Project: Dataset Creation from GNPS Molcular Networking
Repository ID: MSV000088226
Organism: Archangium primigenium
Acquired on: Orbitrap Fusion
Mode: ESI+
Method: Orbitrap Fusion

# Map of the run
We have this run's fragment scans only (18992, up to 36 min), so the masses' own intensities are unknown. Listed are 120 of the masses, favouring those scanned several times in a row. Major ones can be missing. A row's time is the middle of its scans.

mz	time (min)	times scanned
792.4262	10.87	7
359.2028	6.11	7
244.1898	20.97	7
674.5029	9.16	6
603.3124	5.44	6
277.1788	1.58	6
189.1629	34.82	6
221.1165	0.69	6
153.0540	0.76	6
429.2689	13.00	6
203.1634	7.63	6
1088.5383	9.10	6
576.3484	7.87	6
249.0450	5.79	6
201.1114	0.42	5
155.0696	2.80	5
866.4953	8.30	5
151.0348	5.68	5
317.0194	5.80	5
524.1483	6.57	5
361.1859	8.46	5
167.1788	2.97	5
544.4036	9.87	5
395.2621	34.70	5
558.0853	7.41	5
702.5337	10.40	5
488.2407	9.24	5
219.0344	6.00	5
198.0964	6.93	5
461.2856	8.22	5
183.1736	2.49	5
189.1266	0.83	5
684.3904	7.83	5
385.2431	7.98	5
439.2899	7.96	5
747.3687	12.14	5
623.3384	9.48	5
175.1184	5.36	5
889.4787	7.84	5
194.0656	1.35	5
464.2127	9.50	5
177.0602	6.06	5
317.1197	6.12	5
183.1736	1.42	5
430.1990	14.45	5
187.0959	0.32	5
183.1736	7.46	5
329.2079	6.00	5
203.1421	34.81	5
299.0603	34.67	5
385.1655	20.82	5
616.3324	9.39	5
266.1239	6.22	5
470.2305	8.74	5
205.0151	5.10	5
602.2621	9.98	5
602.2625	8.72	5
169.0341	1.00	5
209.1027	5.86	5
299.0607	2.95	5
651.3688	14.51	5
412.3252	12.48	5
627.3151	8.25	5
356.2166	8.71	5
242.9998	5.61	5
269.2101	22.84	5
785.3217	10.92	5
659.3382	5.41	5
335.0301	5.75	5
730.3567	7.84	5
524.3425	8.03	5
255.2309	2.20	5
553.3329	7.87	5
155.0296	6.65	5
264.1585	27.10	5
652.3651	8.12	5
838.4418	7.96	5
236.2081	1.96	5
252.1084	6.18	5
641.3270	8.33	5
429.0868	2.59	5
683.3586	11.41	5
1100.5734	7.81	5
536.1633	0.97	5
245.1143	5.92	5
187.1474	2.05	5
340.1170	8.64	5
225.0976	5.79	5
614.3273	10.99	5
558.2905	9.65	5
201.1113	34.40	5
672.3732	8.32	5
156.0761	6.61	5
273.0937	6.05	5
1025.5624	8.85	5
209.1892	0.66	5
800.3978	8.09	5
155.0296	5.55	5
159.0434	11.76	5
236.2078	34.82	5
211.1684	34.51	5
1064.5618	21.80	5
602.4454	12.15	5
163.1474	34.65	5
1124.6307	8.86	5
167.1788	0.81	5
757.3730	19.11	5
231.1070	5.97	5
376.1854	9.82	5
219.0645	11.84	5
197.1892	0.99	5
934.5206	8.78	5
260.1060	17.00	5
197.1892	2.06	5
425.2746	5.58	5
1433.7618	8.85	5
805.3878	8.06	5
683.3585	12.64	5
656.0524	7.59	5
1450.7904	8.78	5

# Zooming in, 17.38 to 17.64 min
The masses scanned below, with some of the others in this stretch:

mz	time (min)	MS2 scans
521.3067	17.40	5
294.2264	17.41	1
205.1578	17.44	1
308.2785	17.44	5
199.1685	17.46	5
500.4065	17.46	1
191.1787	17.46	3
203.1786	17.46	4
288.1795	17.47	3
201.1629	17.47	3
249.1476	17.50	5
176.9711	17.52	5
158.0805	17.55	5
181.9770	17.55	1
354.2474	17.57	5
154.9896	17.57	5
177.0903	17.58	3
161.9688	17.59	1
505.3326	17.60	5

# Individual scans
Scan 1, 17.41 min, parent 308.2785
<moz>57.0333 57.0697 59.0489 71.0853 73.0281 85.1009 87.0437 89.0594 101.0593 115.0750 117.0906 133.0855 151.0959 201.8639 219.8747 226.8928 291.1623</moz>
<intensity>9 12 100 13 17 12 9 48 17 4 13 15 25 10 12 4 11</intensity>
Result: Tentatively 2-[2-(2-decoxyethoxy)ethoxy]ethanol, CCCCCCCCCCOCCOCCOCCO or a related isomer (C16H34O4, [M+NH4]+). (p = 0.51). Likely class: Organooxygen compounds.
Chance of each structure for C16H34O4 [M+NH4]+:
2-[2-(2-decoxyethoxy)ethoxy]ethanol, CCCCCCCCCCOCCOCCOCCO, p=14%
not listed, p=86%

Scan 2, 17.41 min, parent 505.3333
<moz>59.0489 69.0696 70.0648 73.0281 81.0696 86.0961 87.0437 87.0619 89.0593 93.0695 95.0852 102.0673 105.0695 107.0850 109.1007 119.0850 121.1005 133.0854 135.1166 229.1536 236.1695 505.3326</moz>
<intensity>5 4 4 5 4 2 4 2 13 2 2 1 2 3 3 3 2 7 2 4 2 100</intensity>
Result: Fragments with one fitting formula: 133.0854 C6H13O3+, 89.0593 C4H9O2+, 87.0437 C4H7O2+, 73.0281 C3H5O2+, 59.0489 C3H7O+. Often a marker: 133.0854 (polyethylene glycol unit), 89.0593 (polyethylene glycol unit); isomers are possible.

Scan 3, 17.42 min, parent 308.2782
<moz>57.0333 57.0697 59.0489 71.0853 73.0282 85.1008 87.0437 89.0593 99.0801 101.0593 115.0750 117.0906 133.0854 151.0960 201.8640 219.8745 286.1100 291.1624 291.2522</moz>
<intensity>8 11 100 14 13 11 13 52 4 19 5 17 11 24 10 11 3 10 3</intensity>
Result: Tentatively 2-[2-(2-decoxyethoxy)ethoxy]ethanol, CCCCCCCCCCOCCOCCOCCO or a related isomer (C16H34O4, [M+NH4]+). (p = 0.51).
Chance of each structure for C16H34O4 [M+NH4]+:
2-[2-(2-decoxyethoxy)ethoxy]ethanol, CCCCCCCCCCOCCOCCOCCO, p=14%
not listed, p=86%

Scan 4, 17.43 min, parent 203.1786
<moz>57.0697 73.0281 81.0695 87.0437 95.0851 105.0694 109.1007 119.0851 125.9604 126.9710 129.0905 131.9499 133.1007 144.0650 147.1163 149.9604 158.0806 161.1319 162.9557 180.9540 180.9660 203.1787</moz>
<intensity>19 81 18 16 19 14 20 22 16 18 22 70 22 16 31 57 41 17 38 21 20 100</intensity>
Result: Neutral losses: C3H6 to 161.1319, C4H8 to 147.1163. Composition C15H23+; not identified further. Some main peaks are unassigned, so the spectrum may be mixed.

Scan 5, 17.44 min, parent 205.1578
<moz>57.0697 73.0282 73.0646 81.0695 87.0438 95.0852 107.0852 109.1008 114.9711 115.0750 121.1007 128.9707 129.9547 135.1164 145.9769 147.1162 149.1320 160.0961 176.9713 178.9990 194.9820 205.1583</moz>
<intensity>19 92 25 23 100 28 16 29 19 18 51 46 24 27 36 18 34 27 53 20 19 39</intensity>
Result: Composition C14H21O+; not identified further. Some main peaks are unassigned, so the spectrum may be mixed.

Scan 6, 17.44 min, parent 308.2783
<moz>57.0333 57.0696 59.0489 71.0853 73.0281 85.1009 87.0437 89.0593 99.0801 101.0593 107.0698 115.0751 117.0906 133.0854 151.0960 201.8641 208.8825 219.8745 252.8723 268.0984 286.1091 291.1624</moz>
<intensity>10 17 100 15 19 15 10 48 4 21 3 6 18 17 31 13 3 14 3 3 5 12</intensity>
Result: Tentatively 2-[2-(2-decoxyethoxy)ethoxy]ethanol, CCCCCCCCCCOCCOCCOCCO or a related isomer (C16H34O4, [M+NH4]+). (p = 0.51).
Chance of each structure for C16H34O4 [M+NH4]+:
2-[2-(2-decoxyethoxy)ethoxy]ethanol, CCCCCCCCCCOCCOCCOCCO, p=14%
not listed, p=86%

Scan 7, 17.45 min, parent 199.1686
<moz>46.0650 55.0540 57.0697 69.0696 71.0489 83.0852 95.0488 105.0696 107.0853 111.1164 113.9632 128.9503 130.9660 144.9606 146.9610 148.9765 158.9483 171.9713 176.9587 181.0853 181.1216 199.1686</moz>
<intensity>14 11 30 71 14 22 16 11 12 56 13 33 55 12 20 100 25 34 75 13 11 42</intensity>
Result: Likely formula C12H22O2 ([M+H]+, ion C12H23O2+). Some main peaks are unassigned, so the spectrum may be mixed.

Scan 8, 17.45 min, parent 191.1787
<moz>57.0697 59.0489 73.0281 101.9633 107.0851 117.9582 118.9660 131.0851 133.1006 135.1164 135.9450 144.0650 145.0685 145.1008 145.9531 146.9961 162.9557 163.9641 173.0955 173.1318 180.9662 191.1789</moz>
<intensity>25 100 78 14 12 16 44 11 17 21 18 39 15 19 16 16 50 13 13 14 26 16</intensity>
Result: Neutral losses: C4H8 to 135.1164. Best ion formula, uncertain: C14H23+. This spectrum alone may not be enough to confirm it. Some main peaks are unassigned, so the spectrum may be mixed.

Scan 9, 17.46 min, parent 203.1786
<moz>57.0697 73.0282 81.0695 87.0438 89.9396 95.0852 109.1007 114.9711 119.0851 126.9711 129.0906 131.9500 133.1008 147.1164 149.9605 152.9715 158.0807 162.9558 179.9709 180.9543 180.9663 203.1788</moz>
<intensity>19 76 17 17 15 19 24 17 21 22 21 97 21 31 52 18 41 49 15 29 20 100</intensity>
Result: Neutral losses: C4H8 to 147.1164. Composition C15H23+; not identified further. Some main peaks are unassigned, so the spectrum may be mixed.

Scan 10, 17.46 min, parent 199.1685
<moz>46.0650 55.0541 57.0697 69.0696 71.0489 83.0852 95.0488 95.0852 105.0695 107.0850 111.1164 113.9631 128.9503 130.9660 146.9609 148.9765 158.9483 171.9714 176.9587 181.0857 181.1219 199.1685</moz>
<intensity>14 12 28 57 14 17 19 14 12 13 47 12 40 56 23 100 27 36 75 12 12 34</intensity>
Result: Likely formula C12H22O2 ([M+H]+, ion C12H23O2+). Some main peaks are unassigned, so the spectrum may be mixed.

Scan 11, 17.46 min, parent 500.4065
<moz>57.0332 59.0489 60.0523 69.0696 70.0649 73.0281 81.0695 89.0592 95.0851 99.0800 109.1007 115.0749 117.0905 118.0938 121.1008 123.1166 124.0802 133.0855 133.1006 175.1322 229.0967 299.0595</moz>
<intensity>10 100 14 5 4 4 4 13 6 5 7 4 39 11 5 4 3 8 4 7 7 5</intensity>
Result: Fragments with one fitting formula: 133.0855 C6H13O3+, 117.0905 C6H13O2+, 89.0592 C4H9O2+, 59.0489 C3H7O+, 57.0332 C3H5O+. Candidate ion formulas, none certain: C32H54NO3+, score 0.22.

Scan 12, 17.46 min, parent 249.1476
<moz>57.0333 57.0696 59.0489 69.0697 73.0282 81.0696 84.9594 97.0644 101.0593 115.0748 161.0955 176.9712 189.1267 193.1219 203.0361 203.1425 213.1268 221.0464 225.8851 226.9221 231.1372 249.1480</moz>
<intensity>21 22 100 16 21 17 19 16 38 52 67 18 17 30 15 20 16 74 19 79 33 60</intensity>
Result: Neutral losses: H2O to 231.1372, 2 H2O to 213.1268, CH2O2 to 203.1425, C2H4O2 to 189.1267. Likely formula C15H20O3 ([M+H]+, ion C15H21O3+). (p = 0.89)

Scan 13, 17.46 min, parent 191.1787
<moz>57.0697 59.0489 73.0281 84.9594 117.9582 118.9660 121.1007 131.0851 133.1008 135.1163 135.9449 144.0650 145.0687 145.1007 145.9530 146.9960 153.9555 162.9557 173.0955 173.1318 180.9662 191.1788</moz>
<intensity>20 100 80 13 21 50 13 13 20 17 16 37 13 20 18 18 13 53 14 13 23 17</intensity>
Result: Neutral losses: C4H8 to 135.1163. Best ion formula, uncertain: C14H23+. This spectrum alone may not be enough to confirm it. Some main peaks are unassigned, so the spectrum may be mixed.

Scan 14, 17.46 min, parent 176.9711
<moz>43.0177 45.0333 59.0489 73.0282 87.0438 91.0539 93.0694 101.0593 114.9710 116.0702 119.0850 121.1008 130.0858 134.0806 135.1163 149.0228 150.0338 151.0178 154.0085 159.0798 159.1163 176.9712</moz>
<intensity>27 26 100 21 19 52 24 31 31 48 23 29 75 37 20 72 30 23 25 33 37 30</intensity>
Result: Unknown.

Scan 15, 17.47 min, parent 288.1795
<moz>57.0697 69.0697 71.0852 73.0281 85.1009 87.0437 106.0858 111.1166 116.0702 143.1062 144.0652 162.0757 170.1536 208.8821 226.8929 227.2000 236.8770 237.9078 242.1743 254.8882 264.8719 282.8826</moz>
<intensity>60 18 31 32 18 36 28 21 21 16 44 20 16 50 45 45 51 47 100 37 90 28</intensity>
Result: Neutral losses: CH2O2 to 242.1743, C8H13NO5 to 85.1009. Likely formula C14H25NO5 ([M+H]+, ion C14H26NO5+). (p = 0.87)

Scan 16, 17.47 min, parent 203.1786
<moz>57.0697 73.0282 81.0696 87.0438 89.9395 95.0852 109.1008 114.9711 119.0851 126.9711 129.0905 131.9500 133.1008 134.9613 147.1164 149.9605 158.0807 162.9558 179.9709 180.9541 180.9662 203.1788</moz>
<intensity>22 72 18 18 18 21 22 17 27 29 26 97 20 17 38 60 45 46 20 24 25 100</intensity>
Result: Neutral losses: C4H8 to 147.1164. Composition C15H23+; not identified further. Some main peaks are unassigned, so the spectrum may be mixed.

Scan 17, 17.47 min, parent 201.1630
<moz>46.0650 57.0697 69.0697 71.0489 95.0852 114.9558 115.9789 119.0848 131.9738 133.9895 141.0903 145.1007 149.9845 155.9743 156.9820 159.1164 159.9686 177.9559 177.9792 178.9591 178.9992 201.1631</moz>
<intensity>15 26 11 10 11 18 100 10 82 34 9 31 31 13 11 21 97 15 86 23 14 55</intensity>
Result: Neutral losses: C3H6 to 159.1164, C4H8 to 145.1007. Best ion formula, uncertain: C15H21+. Some main peaks are unassigned, so the spectrum may be mixed.

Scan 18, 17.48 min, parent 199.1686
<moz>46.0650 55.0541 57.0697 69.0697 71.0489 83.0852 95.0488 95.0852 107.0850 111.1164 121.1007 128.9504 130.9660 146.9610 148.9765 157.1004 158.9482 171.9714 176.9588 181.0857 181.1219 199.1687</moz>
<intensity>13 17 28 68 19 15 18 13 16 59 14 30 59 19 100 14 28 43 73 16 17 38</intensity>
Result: Likely formula C12H22O2 ([M+H]+, ion C12H23O2+). Some main peaks are unassigned, so the spectrum may be mixed.

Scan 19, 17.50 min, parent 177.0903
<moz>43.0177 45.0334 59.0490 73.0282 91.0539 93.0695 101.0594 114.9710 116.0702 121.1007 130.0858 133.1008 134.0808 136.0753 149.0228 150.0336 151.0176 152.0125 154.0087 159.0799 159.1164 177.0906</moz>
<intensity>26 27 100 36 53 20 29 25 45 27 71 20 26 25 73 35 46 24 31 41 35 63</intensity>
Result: Neutral losses: H2O to 159.0799, CO2 to 133.1008. Likely formula C11H12O2 ([M+H]+, ion C11H13O2+).

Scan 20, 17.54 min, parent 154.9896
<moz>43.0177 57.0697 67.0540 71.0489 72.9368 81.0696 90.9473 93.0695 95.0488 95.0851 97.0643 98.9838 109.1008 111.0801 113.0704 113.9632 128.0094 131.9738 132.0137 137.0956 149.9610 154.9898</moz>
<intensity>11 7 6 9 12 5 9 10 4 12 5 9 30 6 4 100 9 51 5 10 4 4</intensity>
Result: Reads as iron adduct ion (FeC4H7N2O+). (p = 0.95)

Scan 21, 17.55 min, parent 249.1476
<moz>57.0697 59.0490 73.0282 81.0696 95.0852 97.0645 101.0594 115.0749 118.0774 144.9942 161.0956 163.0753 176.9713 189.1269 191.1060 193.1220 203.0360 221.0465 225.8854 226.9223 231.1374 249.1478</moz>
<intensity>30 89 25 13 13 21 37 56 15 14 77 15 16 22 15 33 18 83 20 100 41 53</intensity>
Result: Neutral losses: H2O to 231.1374, C2H4O2 to 189.1269. Likely formula C15H20O3 ([M+H]+, ion C15H21O3+). (p = 0.90)

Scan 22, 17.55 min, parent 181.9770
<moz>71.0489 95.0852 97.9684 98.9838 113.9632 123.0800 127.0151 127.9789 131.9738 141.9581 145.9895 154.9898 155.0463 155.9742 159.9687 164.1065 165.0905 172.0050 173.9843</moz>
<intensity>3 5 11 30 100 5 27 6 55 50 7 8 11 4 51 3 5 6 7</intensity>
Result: Reads as inorganic or metal-containing ion. (p = 0.80)

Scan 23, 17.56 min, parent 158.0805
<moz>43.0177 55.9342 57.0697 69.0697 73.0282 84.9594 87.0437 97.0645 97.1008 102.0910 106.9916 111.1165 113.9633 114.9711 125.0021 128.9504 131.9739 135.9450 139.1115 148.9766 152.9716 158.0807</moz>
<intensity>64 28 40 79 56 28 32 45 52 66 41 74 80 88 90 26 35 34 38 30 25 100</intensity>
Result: Best ion formula, uncertain: C7H12NO3+. This spectrum alone may not be enough to confirm it.

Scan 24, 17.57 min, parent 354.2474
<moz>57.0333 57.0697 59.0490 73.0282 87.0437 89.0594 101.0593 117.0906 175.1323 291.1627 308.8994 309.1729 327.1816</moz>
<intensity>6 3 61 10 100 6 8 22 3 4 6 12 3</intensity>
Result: Likely formula C16H32O7 ([M+NH4]+, ion C16H36NO7+). (p = 0.70)

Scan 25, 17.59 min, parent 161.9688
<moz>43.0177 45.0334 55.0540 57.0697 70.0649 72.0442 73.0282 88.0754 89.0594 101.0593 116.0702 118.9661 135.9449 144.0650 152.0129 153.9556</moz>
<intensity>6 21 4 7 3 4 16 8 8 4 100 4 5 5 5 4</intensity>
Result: No confident match or formula.

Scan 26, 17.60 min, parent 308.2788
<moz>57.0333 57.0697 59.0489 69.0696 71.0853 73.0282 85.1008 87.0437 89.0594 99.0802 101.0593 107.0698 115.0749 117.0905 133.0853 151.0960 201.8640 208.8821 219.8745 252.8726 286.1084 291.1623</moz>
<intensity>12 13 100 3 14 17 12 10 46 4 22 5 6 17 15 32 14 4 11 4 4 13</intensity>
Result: Tentatively 2-[2-(2-decoxyethoxy)ethoxy]ethanol, CCCCCCCCCCOCCOCCOCCO or a related isomer (C16H34O4, [M+NH4]+). (p = 0.51). Likely class: Organooxygen compounds.
Chance of each structure for C16H34O4 [M+NH4]+:
2-[2-(2-decoxyethoxy)ethoxy]ethanol, CCCCCCCCCCOCCOCCOCCO, p=14%
not listed, p=86%

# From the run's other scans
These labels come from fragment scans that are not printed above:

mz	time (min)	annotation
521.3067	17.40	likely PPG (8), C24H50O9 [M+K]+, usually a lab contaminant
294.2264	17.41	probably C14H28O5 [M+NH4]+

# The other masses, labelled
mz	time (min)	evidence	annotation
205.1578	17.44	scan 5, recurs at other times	probably C14H21O+ (the spectrum may be mixed) (perhaps background, or a peak's tail)
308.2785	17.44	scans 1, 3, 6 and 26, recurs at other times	tentatively 2-[2-(2-decoxyethoxy)ethoxy]ethanol or an isomer, C16H34O4 [M+NH4]+, usually a lab contaminant (perhaps background, or a peak's tail)
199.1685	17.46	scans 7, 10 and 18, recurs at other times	probably C12H22O2 [M+H]+ (the spectrum may be mixed) (perhaps background, or a peak's tail)
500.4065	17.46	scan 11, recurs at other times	unlabelled (perhaps background, or a peak's tail)
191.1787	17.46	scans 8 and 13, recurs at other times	tentatively C14H23+ (the spectrum may be mixed) (perhaps background, or a peak's tail)
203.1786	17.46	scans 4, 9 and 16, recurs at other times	probably C15H23+ (the spectrum may be mixed) (perhaps background, or a peak's tail)
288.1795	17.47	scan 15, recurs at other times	probably C14H25NO5 [M+H]+ (perhaps background, or a peak's tail)
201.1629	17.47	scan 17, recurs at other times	tentatively C15H21+ (the spectrum may be mixed) (perhaps background, or a peak's tail)
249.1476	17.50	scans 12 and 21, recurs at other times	probably C15H20O3 [M+H]+ (perhaps background, or a peak's tail)
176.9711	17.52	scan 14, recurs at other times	unlabelled (perhaps background, or a peak's tail)
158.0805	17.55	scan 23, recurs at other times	tentatively C7H12NO3+ (perhaps background, or a peak's tail)
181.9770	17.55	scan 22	probably an inorganic or metal-containing ion
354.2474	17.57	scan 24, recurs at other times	probably C16H32O7 [M+NH4]+ (perhaps background, or a peak's tail)
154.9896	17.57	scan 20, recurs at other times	probably an iron adduct ion (perhaps background, or a peak's tail)
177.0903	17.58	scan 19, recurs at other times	probably C11H12O2 [M+H]+ (perhaps background, or a peak's tail)
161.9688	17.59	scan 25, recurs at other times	unlabelled (perhaps background, or a peak's tail)
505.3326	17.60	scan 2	unlabelled